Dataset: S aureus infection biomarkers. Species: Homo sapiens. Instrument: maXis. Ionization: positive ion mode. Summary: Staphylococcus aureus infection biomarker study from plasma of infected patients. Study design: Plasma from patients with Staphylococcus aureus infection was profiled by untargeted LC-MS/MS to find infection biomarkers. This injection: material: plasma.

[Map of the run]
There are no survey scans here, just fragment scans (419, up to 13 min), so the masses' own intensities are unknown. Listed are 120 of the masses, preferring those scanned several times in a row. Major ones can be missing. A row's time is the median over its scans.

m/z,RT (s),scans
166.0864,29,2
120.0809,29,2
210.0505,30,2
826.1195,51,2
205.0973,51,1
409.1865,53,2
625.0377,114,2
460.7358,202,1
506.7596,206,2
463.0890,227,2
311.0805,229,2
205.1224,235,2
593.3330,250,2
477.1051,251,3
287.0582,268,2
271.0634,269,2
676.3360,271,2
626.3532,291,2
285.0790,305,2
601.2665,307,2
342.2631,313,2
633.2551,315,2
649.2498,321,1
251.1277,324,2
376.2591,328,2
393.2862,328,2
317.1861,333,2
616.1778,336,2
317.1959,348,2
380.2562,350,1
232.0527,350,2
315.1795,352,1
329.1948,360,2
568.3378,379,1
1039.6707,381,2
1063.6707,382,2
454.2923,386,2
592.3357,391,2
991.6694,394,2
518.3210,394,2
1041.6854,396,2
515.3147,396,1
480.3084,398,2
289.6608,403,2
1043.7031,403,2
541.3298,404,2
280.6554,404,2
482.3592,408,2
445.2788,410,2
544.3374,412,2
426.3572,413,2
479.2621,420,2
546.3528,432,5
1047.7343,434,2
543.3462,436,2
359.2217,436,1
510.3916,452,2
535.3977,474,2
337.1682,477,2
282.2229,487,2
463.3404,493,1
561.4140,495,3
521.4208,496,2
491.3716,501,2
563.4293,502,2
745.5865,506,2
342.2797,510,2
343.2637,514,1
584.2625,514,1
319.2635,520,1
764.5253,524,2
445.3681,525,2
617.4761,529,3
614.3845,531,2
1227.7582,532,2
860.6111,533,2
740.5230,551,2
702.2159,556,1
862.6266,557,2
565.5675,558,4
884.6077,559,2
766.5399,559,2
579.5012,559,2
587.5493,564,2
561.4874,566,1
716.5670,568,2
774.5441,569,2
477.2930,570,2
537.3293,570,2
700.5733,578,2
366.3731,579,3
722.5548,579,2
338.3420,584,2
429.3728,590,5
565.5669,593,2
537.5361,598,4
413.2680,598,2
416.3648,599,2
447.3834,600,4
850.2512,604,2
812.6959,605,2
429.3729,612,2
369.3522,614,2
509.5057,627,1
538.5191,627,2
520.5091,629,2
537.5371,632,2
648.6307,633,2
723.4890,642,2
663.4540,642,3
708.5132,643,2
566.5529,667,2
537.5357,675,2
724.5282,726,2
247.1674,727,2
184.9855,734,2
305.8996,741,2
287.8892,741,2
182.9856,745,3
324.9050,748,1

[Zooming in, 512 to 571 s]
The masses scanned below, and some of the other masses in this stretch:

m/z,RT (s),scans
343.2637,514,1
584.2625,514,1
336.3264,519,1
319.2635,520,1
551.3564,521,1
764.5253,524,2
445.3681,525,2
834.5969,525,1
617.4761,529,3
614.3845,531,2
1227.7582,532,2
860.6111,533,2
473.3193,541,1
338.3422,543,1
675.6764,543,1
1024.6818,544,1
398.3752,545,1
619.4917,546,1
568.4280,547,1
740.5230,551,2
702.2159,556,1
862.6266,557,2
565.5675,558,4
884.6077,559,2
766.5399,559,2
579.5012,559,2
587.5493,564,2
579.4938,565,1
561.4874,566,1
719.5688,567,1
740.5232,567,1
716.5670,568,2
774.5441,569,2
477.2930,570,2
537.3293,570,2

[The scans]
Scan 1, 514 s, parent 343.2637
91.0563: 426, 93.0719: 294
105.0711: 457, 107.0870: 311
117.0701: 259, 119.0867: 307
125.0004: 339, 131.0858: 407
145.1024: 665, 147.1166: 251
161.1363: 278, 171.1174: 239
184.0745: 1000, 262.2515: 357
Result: Fragments with one fitting formula: 171.1174 C13H15+, 147.1166 C11H15+, 145.1024 C11H13+, 131.0858 C10H11+, 117.0701 C9H9+, 105.0711 C8H9+. No formula scored well. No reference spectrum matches.

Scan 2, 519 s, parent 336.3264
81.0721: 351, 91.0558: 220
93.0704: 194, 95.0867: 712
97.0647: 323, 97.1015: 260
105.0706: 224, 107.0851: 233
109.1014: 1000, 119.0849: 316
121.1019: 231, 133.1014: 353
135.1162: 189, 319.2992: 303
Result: C22H42NO+; most likely C22H41NO as [M+H]+. No structure assigned.
Peak formulas, by exact mass:
319.2992 C22H39O+ (NH3 lost)
135.1162 C10H15+
133.1014 C10H13+
121.1019 C9H13+
119.0849 C9H11+
109.1014 C8H13+
107.0851 C8H11+
105.0706 C8H9+
97.1015 C7H13+
97.0647 C6H9O+
93.0704 C7H9+

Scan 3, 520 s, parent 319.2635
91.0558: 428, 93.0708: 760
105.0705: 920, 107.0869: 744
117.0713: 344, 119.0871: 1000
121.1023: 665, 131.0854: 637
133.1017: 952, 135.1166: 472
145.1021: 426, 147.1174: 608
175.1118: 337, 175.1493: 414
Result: Ion formula C21H35O2+; adduct and structure open.
Peak formulas, by exact mass:
175.1493 C13H19+
175.1118 C12H15O+
147.1174 C11H15+
145.1021 C11H13+
135.1166 C10H15+
133.1017 C10H13+
131.0854 C10H11+
121.1023 C9H13+
105.0705 C8H9+
93.0708 C7H9+

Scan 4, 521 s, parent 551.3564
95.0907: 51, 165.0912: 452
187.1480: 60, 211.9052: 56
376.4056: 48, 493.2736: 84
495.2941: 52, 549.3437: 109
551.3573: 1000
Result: Mass differences fit C4H8 to 495.2941. Formula candidates: C31H51O8+, score 0.22; C29H52NaO8+, score 0.14. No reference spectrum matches.

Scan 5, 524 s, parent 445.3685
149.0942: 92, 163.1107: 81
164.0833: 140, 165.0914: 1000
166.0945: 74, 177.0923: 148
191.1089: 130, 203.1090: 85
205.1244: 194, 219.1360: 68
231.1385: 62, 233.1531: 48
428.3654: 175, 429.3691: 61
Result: Best ion formula, uncertain: C29H49O3+. A better scan would help confirm this.
Peak formulas, by exact mass:
428.3654 C29H48O2+•
233.1531 C15H21O2+
231.1385 C15H19O2+
177.0923 C11H13O2+
165.0914 C10H13O2+
164.0833 C10H12O2+•

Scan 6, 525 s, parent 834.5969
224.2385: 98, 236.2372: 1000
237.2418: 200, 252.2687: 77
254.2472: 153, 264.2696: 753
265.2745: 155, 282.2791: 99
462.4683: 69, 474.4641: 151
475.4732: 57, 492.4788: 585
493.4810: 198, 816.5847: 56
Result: C44H84NO13+; most likely C44H83NO13 as [M+H]+. No structure assigned. Class: Sphingolipids.
Peak formulas, by exact mass:
816.5847 C44H82NO12+ (H2O lost)
492.4788 C32H62NO2+
462.4683 C31H60NO+
282.2791 C18H36NO+
264.2696 C18H34N+
254.2472 C16H32NO+
252.2687 C17H34N+
236.2372 C16H30N+
224.2385 C15H30N+

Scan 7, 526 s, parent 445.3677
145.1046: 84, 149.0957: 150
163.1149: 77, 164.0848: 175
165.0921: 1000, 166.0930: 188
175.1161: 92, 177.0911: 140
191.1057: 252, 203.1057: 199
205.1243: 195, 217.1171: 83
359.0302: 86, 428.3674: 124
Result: Best ion formula, uncertain: C29H49O3+. Class: Prenol lipids.
Peak formulas, by exact mass:
428.3674 C29H48O2+•
203.1057 C13H15O2+
177.0911 C11H13O2+
165.0921 C10H13O2+
149.0957 C10H13O+
Candidates for C29H48O3 [M+H]+, with the chance of each:
Cc1c(C)c2c(c(C)c1O)CC(=O)C(C)(CCCC(C)CCCC(C)CCCC(C)C)O2: 0.07
Cc1c(C)c2c(c(C)c1O)CCC(C)(CCCC(C)CCCC(C)CCCC1(C)CO1)O2 (in silico): 0.06
Cc1c(C)c2c(c(C)c1O)CCC(C)(CCCC(C)CCCC(C)CCCC(C)C=O)O2 (in silico): 0.05
not listed: 0.82

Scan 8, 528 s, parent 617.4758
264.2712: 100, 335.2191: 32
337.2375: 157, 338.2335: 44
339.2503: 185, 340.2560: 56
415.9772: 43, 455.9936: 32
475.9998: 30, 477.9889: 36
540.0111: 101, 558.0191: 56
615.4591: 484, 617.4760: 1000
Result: Best ion formula, uncertain: C36H66NaO6+.

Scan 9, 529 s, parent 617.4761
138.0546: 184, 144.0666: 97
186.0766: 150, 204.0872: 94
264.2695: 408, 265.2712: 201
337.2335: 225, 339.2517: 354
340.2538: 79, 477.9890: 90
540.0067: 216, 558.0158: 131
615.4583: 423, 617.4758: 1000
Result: Best ion formula, uncertain: C36H66NaO6+. A better scan would help confirm this.

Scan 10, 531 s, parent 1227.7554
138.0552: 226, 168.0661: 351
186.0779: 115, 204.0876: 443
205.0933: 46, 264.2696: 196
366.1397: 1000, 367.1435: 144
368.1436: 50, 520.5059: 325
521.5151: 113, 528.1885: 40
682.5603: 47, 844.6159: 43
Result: Tentatively CCCCCCCCCCCCCC=CC(O)C(COC1OC(CO)C(OC2OC(CO)C(OC3OC(CO)C(O)C(O)C3NC(C)=O)C(OC3OC(CO)C(O)C(O)C3O)C2O)C(O)C1O)NC(=O)CCCCCCCCCCCCCCC or a related isomer (C60H110N2O23, [M+H]+).
Peak formulas, by exact mass:
844.6159 C46H86NO12+
366.1397 C14H24NO10+
264.2696 C18H34N+
204.0876 C8H14NO5+
186.0779 C11H10N2O+•
168.0661 C8H10NO3+
138.0552 C7H8NO2+

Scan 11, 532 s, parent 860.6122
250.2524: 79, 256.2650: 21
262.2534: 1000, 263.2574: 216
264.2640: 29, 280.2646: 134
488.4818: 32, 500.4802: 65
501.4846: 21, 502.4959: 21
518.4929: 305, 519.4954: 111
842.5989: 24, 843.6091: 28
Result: Tentatively the lipid Hex2Cer 34:2;O2 (C46H85NO13, [M+H]+).
Peak formulas, by exact mass:
518.4929 C34H64NO2+
280.2646 C18H34NO+
262.2534 C18H32N+
250.2524 C17H32N+

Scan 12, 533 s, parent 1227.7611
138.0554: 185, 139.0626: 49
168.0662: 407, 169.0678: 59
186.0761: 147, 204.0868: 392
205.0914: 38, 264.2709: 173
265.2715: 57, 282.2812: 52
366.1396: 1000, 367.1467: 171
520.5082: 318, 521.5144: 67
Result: Tentatively CCCCCCCCCCCCCC=CC(O)C(COC1OC(CO)C(OC2OC(CO)C(OC3OC(CO)C(O)C(O)C3NC(C)=O)C(OC3OC(CO)C(O)C(O)C3O)C2O)C(O)C1O)NC(=O)CCCCCCCCCCCCCCC or a related isomer (C60H110N2O23, [M+H]+).
Peak formulas, by exact mass:
366.1396 C14H24NO10+
282.2812 C18H36NO+
204.0868 C8H14NO5+
186.0761 C8H12NO4+
168.0662 C8H10NO3+
138.0554 C7H8NO2+

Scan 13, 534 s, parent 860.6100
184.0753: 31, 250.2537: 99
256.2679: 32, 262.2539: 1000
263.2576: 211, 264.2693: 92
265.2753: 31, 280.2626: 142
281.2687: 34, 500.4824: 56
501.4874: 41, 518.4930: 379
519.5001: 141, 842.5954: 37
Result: Tentatively the lipid Hex2Cer 34:2;O2 (C46H85NO13, [M+H]+).
Peak formulas, by exact mass:
518.4930 C34H64NO2+
501.4874 C31H65O4+
500.4824 C34H62NO+
280.2626 C18H34NO+
264.2693 C18H34N+
262.2539 C18H32N+
250.2537 C17H32N+

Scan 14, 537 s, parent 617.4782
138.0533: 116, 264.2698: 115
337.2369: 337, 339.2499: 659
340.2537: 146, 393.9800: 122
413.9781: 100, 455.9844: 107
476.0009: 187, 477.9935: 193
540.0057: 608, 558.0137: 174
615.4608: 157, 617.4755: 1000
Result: Best ion formula, uncertain: C36H66NaO6+. A better scan would help confirm this.

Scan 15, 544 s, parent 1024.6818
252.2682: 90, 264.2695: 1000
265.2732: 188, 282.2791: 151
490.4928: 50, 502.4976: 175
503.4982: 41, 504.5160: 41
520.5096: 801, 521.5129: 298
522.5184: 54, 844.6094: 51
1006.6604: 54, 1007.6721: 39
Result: C52H98NO18+; most likely C52H97NO18 as [M+H]+. No structure assigned. Class: Sphingolipids. A better scan would help confirm this.
Peak formulas, by exact mass:
504.5160 C34H66NO+
502.4976 C34H64NO+
282.2791 C18H36NO+
264.2695 C18H34N+
252.2682 C17H34N+
Candidates for C52H97NO18 [M+H]+, with the chance of each:
CCCCCCCCCCCCCC=CC(O)C(COC1OC(CO)C(OC2OC(CO)C(OC3OC(CO)C(O)C(O)C3O)C(O)C2O)C(O)C1O)NC(=O)CCCCCCCCCCCCCCC: 0.18
iGb3Cer d18:1/16:0, CCCCCCCCCCCCCC=CC(O)C(COC1OC(CO)C(OC2OC(CO)C(O)C(OC3OC(CO)C(O)C(O)C3O)C2O)C(O)C1O)NC(=O)CCCCCCCCCCCCCCC: 0.09
CCCCCCCCCCCCCC=CC(O)C(COC1OC(COC2OC(COC3OC(CO)C(O)C(O)C3O)C(O)C(O)C2O)C(O)C(O)C1O)NC(=O)CCCCCCCCCCCCCCC: 0.06
not listed: 0.67

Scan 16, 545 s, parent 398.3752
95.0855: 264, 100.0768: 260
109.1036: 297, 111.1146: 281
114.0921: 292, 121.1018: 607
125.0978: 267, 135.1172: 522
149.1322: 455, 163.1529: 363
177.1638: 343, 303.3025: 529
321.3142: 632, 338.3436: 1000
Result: Fragments with one fitting formula: 149.1322 C11H17+, 135.1172 C10H15+, 121.1018 C9H13+, 114.0921 C6H12NO+, 100.0768 C5H10NO+, 95.0855 C7H11+. Formula candidates: C23H48N3O2+, score 0.11. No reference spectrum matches.

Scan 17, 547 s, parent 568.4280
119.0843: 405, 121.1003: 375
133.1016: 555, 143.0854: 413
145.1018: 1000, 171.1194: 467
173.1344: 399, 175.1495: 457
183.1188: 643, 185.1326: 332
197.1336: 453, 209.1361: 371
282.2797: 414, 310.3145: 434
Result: Fragments with one fitting formula: 145.1018 C11H13+, 143.0854 C11H11+, 133.1016 C10H13+. No formula scored well. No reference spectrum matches.

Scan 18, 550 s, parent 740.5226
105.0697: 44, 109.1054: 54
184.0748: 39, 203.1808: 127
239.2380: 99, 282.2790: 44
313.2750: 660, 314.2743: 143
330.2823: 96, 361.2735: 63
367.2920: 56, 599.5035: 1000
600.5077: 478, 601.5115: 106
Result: PE 36:4, C41H74NO8P, [M+H]+; phosphatidylethanolamine by its class-specific fragments.
Peak formulas, by exact mass:
599.5035 C39H67O4+
361.2735 C23H37O3+
313.2750 C19H37O3+
282.2790 C18H36NO+
239.2380 C16H31O+
203.1808 C15H23+
105.0697 C8H9+

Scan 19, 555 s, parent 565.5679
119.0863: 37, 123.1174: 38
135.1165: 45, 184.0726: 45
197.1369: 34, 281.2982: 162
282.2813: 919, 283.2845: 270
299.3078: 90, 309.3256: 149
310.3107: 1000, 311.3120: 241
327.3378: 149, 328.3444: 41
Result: Likely N-[2-(hexadecanoylamino)ethyl]octadecanamide, CCCCCCCCCCCCCCCCCC(=O)NCCNC(=O)CCCCCCCCCCCCCCC or a close isomer (C36H72N2O2, [M+H]+).
Peak formulas, by exact mass:
327.3378 C20H43N2O+
310.3107 C20H40NO+
309.3256 C20H41N2+
299.3078 C18H39N2O+
282.2813 C18H36NO+
135.1165 C10H15+

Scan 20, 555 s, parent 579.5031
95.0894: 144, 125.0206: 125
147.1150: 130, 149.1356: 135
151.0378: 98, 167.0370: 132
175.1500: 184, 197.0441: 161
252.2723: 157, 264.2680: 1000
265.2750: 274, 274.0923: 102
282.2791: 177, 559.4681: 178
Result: No formula scored well. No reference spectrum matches.

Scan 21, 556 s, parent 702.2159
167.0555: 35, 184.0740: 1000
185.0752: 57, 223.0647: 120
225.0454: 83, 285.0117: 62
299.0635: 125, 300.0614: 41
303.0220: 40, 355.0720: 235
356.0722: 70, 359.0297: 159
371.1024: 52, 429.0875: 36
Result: Likely siloxane background ion.

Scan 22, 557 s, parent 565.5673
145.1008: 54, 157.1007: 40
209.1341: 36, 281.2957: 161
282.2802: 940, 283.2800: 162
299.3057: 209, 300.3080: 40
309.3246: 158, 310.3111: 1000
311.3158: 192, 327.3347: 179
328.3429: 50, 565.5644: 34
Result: Likely N-[2-(hexadecanoylamino)ethyl]octadecanamide, CCCCCCCCCCCCCCCCCC(=O)NCCNC(=O)CCCCCCCCCCCCCCC or a close isomer (C36H72N2O2, [M+H]+).
Peak formulas, by exact mass:
565.5644 C36H73N2O2+ precursor
310.3111 C20H40NO+
299.3057 C18H39N2O+
282.2802 C18H36NO+
281.2957 C18H37N2+
145.1008 C11H13+

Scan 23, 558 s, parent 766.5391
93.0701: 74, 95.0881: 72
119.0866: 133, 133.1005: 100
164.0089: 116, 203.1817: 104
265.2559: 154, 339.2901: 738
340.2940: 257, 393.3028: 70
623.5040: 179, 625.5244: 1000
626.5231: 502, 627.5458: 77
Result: Ion formula C43H77NO8P+; adduct and structure open.

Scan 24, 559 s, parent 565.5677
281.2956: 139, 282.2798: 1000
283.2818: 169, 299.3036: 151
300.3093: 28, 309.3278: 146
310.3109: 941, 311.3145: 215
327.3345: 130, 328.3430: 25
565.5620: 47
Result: Likely N-[2-(hexadecanoylamino)ethyl]octadecanamide, CCCCCCCCCCCCCCCCCC(=O)NCCNC(=O)CCCCCCCCCCCCCCC or a close isomer (C36H72N2O2, [M+H]+). Class: Fatty Acyls.
Peak formulas, by exact mass:
565.5620 C36H73N2O2+ precursor
310.3109 C20H40NO+
309.3278 C20H41N2+
282.2798 C18H36NO+
281.2956 C18H37N2+

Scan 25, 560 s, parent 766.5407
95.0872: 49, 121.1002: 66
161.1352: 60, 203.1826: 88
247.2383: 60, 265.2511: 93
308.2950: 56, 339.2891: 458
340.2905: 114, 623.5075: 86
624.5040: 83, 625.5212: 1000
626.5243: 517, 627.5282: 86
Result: [M+H]+ of PE 38:5, C43H76NO8P (rule-based lipid annotation).
Peak formulas, by exact mass:
626.5243 C37H73NO4P+
625.5212 C41H69O4+
623.5075 C41H67O4+
339.2891 C21H39O3+
308.2950 C20H38NO+

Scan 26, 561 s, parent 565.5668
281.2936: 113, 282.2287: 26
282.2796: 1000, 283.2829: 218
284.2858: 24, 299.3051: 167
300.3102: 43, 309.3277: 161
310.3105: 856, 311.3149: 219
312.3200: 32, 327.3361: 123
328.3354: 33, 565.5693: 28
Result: Likely N-[2-(hexadecanoylamino)ethyl]octadecanamide, CCCCCCCCCCCCCCCCCC(=O)NCCNC(=O)CCCCCCCCCCCCCCC or a close isomer (C36H72N2O2, [M+H]+). Class: Fatty Acyls.
Peak formulas, by exact mass:
565.5693 C36H73N2O2+ precursor
327.3361 C20H43N2O+
310.3105 C20H40NO+
309.3277 C20H41N2+
299.3051 C18H39N2O+
282.2796 C18H36NO+

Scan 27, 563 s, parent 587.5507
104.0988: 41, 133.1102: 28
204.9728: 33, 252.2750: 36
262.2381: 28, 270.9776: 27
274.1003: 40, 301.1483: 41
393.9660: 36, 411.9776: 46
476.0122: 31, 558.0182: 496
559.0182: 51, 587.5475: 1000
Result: Ion formula C36H72N2NaO2+; adduct and structure open. This ion alone may not settle the call.

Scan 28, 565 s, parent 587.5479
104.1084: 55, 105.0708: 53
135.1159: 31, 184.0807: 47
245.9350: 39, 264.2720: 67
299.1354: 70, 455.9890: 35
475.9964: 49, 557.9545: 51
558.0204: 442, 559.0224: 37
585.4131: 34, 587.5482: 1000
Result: Ion formula C36H72N2NaO2+; adduct and structure open. This ion alone may not settle the call.

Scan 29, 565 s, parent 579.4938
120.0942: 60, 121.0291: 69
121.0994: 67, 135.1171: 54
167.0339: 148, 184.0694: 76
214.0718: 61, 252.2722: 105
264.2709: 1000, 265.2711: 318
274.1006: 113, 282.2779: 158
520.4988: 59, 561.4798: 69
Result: Fragments with one fitting formula: 135.1171 C10H15+. No formula scored well. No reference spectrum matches.

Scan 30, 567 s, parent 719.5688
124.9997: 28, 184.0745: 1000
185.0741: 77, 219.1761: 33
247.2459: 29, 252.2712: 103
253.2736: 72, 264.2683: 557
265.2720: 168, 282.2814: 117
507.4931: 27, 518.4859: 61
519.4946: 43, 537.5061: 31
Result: C39H80N2O7P+; most likely C39H79N2O7P as [M+H]+. No structure assigned. A better scan would help confirm this.
Peak formulas, by exact mass:
519.4946 C38H63+
264.2683 C18H34N+
184.0745 C5H15NO4P+

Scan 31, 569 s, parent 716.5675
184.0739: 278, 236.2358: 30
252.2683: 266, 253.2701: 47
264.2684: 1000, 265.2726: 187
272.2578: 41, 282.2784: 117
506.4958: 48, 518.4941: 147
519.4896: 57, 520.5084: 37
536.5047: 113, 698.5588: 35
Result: C40H78NO9+; most likely C40H77NO9 as [M+H]+. No structure assigned. Class: Sphingolipids.
Peak formulas, by exact mass:
536.5047 C34H66NO3+
518.4941 C34H64NO2+
506.4958 C33H64NO2+
282.2784 C18H36NO+
272.2578 C16H34NO2+
264.2684 C18H34N+
252.2683 C17H34N+

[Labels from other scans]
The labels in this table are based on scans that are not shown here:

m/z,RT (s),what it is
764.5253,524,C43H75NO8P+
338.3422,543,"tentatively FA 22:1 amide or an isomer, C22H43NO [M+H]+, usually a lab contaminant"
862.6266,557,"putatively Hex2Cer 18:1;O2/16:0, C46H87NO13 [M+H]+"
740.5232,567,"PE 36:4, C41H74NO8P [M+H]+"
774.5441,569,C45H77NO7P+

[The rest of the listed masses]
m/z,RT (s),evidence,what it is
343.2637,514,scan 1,unknown
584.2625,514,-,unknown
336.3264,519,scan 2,probably C22H41NO [M+H]+
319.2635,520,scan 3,C21H35O2+
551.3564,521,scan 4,unknown
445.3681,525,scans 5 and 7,tentatively C29H49O3+
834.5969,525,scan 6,probably C44H83NO13 [M+H]+
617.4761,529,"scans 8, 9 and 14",tentatively C36H66NaO6+
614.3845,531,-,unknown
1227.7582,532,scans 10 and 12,"tentatively CCCCCCCCCCCCCC=CC(O)C(COC1OC(CO)C(OC2OC(CO)C(OC3OC(CO)C(O)C(O)C3NC(C)=O)C(OC3OC(CO)C(O)C(O)C3O)C2O)C(O)C1O)NC(=O)CCCCCCCCCCCCCCC or an isomer, C60H110N2O23 [M+H]+"
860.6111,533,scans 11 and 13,"tentatively Hex2Cer 34:2;O2, C46H85NO13 [M+H]+"
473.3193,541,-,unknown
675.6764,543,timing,"probably [2M+H]+ of the molecule that gives 338.3422 (tentatively FA 22:1 amide or an isomer), usually a lab contaminant"
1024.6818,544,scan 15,probably C52H97NO18 [M+H]+
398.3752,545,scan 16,unknown
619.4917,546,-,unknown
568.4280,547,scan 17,unknown
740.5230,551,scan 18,"PE 36:4, C41H74NO8P [M+H]+"
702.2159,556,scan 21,probably a siloxane background ion
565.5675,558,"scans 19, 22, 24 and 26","likely N-[2-(hexadecanoylamino)ethyl]octadecanamide or an isomer, C36H72N2O2 [M+H]+, usually a lab contaminant"
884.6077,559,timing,probably [M+Na]+ of the molecule that gives 862.6266 (putatively Hex2Cer 18:1;O2/16:0)
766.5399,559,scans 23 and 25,"PE 38:5, C43H76NO8P [M+H]+"
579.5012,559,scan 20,unknown
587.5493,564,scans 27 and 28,probably C36H72N2NaO2+
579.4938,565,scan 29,unknown
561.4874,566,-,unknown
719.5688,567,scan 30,probably C39H79N2O7P [M+H]+
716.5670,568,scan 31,probably C40H77NO9 [M+H]+
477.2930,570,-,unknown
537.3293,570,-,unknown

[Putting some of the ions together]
- At 543 s, 2 masses probably come from one molecule, tentatively FA 22:1 amide or an isomer (C22H43NO), usually a lab contaminant: 338.3422 [M+H]+ and 675.6764 [2M+H]+.
- At 557 s, 2 masses probably come from one molecule, putatively Hex2Cer 18:1;O2/16:0 (C46H87NO13): 862.6266 [M+H]+ and 884.6077 [M+Na]+.